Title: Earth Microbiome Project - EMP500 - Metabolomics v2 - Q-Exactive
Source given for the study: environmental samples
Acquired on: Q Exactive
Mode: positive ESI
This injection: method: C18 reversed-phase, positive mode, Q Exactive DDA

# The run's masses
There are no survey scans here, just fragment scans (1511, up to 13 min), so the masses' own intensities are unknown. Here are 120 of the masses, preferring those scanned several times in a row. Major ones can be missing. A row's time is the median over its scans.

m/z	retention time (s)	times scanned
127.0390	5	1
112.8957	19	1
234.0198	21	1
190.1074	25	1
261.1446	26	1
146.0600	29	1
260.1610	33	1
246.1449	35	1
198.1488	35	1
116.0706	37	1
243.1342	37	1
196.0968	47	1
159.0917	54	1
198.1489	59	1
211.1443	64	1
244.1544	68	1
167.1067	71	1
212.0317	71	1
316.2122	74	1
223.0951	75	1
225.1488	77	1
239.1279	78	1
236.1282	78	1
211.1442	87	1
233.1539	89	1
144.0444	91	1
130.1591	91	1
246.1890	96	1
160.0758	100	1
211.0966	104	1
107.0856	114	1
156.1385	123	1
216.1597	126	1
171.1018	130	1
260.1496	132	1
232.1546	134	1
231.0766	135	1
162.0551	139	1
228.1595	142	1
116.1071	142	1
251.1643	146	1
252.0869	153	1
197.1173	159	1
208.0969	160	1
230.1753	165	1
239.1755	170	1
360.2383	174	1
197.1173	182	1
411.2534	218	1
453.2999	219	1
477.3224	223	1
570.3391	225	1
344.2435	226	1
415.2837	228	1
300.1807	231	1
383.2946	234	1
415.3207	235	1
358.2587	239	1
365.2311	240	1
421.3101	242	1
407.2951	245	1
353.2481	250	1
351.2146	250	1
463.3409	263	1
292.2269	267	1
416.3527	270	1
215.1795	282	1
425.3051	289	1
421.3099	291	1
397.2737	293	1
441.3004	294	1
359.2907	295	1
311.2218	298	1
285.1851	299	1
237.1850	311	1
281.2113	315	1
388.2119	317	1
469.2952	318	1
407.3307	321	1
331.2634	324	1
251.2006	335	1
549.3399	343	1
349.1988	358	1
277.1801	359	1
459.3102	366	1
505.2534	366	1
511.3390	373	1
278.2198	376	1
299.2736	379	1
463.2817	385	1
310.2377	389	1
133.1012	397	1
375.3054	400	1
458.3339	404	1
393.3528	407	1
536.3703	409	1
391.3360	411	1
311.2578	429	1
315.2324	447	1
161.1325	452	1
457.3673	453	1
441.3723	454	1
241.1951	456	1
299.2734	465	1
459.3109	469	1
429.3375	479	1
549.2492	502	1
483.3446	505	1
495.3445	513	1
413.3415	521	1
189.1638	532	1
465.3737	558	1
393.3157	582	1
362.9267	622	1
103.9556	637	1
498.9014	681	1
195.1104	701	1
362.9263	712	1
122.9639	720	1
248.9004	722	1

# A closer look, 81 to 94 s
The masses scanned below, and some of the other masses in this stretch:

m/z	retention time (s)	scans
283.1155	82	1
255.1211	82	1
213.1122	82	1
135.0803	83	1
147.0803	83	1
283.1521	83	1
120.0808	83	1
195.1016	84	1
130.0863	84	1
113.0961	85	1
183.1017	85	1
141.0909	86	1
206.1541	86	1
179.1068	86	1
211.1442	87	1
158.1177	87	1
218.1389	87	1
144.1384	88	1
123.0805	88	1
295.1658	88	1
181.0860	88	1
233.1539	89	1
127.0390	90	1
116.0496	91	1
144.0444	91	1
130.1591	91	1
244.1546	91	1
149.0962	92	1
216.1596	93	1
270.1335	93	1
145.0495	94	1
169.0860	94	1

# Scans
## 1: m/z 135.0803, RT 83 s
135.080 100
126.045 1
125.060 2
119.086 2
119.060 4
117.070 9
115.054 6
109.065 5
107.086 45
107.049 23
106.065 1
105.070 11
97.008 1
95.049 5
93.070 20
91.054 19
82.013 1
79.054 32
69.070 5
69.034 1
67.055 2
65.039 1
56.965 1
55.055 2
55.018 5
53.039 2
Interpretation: Ion formula C9H11O+; adduct and structure open.

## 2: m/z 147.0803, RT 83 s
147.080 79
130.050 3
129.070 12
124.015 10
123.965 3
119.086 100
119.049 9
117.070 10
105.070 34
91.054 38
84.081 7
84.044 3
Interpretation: Ion formula C10H11O+; adduct and structure open.

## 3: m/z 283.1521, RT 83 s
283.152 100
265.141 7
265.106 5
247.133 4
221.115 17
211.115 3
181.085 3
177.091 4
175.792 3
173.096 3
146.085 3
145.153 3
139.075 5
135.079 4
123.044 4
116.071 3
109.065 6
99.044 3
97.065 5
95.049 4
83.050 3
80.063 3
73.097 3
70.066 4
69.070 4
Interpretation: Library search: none. No confident formula. Losses from the precursor: H2O to 265.141. Small ions: 109.065 C7H9O+, 97.065 C6H9O+, 95.049 C6H7O+, 70.066 C4H8N+, 69.070 C5H9+. Often a marker: 70.066 (proline immonium); isomers are possible.

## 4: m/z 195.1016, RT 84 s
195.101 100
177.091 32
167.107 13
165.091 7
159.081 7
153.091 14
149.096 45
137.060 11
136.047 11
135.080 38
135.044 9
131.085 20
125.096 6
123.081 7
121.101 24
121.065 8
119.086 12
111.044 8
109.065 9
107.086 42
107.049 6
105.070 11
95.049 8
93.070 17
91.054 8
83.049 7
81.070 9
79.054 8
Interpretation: Ion formula C11H15O3+; adduct and structure open.

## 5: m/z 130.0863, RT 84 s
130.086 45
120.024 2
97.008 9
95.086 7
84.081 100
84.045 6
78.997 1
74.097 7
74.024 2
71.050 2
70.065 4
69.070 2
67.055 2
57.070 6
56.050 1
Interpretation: [M+H]+ of Pipecolic acid (C6H11NO2); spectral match. O=C(O)C1CCCCN1 Alternative with the same formula: cycloleucine (NC1(C(=O)O)CCCC1). Belongs to Organic acids and derivatives / Carboxylic acids and derivatives.

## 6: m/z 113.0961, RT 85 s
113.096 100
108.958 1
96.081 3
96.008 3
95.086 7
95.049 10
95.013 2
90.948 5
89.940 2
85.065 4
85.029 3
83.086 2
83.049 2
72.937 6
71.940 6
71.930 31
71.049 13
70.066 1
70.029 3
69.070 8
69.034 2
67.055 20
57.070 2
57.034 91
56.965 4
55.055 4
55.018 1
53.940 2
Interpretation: Likely formula C7H12O ([M+H]+, ion C7H13O+).
Candidates for C7H12O [M+H]+, with the chance of each: 18% 3-Hepten-2-one, CCCC=CC(C)=O; 18% 2-methylcyclohexanone, CC1CCCCC1=O; 7% 4-Methyl-1-hexen-3-one, C=CC(=O)C(C)CC; 57% not listed

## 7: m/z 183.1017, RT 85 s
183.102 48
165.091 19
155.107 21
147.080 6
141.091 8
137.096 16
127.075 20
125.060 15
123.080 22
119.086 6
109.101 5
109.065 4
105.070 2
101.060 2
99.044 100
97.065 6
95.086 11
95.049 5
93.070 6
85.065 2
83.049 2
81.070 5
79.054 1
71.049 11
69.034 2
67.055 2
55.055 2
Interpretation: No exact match. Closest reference: 4-Hydroxy-6-methyl-2-pyrone, Cc1cc(O)cc(=O)o1 ([M+H]+ 127.0390), shifted by +56.0626 (+C4H8). Formula C10H14O3, [M+H]+. The link is tentative.

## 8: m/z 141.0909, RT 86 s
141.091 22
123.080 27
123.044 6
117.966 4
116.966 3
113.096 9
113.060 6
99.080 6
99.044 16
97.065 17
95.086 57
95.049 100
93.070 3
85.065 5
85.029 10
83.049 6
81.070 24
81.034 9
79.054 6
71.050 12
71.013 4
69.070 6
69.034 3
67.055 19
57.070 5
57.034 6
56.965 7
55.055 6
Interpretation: Ion formula C8H13O2+; adduct and structure open.
Candidates for C8H14O3 [M+H-H2O]+, with the chance of each: 10% 4-keto-n-caprylic acid, CCCCC(=O)CCC(=O)O; 90% not listed

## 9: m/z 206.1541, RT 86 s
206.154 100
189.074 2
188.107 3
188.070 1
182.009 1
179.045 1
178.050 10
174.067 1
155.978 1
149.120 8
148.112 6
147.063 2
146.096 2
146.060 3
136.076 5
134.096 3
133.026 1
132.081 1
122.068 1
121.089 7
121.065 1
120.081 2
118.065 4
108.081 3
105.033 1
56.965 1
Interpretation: Likely formula C13H19NO ([M+H]+, ion C13H20NO+).

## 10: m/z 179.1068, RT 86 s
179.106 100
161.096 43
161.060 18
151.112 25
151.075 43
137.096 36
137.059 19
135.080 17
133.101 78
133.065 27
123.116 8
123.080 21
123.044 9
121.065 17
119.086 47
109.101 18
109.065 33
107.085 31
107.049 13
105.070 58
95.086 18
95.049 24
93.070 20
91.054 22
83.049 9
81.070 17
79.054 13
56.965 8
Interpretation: Likely formula C11H14O2 ([M+H]+, ion C11H15O2+).
Candidates, with the chance of each: 19% Loliolide, CC1(C)CC(O)CC2(C)OC(=O)C=C12 as [M+H-H2O]+; 4% 4a,7-dimethyl-6,8a-dihydro-5H-chromen-2-one, CC1=CC2OC(=O)C=CC2(C)CC1 as [M+H]+; 77% not listed

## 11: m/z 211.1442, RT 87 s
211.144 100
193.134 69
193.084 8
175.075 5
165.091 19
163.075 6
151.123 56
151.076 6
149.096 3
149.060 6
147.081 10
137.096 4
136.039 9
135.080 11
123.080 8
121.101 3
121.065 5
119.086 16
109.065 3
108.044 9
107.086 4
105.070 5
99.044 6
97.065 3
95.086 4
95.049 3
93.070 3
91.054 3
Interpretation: Likely formula C11H18N2O2 ([M+H]+, ion C11H19N2O2+).

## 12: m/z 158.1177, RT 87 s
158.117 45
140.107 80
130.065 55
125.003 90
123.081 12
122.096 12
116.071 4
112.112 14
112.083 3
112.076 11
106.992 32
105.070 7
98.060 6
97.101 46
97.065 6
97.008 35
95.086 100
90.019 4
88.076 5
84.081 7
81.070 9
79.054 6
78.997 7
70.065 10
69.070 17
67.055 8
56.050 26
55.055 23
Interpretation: Ion formula C8H16NO2+; adduct and structure open.

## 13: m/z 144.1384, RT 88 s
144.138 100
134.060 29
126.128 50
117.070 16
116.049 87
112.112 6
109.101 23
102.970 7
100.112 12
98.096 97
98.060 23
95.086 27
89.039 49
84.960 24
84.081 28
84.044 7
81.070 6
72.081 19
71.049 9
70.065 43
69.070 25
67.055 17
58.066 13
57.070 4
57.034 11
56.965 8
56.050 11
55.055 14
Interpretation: Ion formula C8H18NO+; adduct and structure open.

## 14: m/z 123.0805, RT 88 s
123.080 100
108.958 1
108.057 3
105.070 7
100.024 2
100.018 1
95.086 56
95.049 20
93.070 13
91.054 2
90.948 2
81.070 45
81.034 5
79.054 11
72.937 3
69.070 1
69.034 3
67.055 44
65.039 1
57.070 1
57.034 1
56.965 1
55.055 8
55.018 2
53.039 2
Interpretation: Ion formula C8H11O+; adduct and structure open.

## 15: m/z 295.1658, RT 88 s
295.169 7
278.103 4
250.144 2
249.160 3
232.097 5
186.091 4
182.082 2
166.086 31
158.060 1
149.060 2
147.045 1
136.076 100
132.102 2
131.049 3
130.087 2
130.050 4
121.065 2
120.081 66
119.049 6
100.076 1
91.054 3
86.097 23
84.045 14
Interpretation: Formula C15H22N2O4, ion [M+H]+. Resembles H-Tyr-Leu-OH (CC(C)CC(NC(=O)C(N)Cc1ccc(O)cc1)C(=O)O) but not peak for peak; possibly an isomer. Class: Organic acids and derivatives > Carboxylic acids and derivatives.

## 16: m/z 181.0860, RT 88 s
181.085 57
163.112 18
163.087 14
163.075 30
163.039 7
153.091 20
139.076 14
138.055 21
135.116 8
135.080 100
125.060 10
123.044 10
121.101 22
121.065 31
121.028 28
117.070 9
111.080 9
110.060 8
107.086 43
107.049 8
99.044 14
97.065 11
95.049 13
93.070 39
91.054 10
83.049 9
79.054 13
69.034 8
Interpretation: Ion formula C10H13O3+; adduct and structure open.

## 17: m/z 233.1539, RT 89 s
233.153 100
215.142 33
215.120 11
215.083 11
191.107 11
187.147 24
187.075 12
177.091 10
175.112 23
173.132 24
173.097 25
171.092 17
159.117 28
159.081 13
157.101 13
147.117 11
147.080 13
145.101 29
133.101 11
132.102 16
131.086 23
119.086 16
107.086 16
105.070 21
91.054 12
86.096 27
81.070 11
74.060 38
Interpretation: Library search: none. No confident formula. Losses from the precursor: C3H6 to 191.107, C4H8 to 177.091, C2H4O2 to 173.132. Small ions: 173.132 C13H17+, 119.086 C9H11+, 107.086 C8H11+, 105.070 C8H9+, 86.096 C5H12N+. Often a marker: 86.096 (leucine or isoleucine immonium); isomers are possible.

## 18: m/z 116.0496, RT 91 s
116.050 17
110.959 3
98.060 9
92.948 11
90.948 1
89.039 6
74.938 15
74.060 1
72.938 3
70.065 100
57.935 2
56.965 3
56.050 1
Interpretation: Ion formula C8H6N+; adduct and structure open. May be an in-source fragment. Much of the strong signal is not assigned to this ion.

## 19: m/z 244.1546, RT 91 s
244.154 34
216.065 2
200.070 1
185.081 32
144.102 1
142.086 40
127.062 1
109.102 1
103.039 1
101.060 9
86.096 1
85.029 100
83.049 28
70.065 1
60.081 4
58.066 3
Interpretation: Lipid CAR 5:1 (C12H22NO4, [M]+), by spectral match. Double-bond position and branching are not determined. Class: acylcarnitine.

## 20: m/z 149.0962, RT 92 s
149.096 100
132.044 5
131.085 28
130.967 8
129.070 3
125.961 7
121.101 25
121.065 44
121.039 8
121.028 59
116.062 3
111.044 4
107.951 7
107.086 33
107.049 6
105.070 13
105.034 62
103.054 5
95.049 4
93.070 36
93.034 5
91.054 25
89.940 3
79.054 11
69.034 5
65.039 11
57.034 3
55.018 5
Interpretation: Ion formula C10H13O+; adduct and structure open.

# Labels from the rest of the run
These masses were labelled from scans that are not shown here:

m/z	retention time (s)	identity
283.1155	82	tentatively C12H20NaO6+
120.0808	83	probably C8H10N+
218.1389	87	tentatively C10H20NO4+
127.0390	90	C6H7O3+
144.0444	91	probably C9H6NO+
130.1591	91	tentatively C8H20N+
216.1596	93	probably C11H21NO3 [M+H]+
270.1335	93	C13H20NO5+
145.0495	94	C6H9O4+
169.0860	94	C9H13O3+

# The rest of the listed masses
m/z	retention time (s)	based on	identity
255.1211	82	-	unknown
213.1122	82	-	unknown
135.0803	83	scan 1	C9H11O+
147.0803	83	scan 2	C10H11O+
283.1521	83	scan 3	unknown
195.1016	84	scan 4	C11H15O3+
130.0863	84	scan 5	putatively Pipecolic acid or an isomer, C6H11NO2 [M+H]+
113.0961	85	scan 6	probably C7H12O [M+H]+
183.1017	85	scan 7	probably C10H14O3 [M+H]+
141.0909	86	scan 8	C8H13O2+
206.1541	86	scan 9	probably C13H19NO [M+H]+
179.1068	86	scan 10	probably C11H14O2 [M+H]+
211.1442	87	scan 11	probably C11H18N2O2 [M+H]+
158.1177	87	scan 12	C8H16NO2+
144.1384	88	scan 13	C8H18NO+
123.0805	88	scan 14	C8H11O+
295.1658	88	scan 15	tentatively H-Tyr-Leu-OH or an isomer, C15H22N2O4 [M+H]+
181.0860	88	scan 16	C10H13O3+
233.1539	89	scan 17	unknown
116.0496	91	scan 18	probably C8H6N+ (the spectrum may be mixed)
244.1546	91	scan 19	putatively CAR 5:1, C12H22NO4 [M]+
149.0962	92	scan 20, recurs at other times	C10H13O+ (perhaps background, or a peak's tail)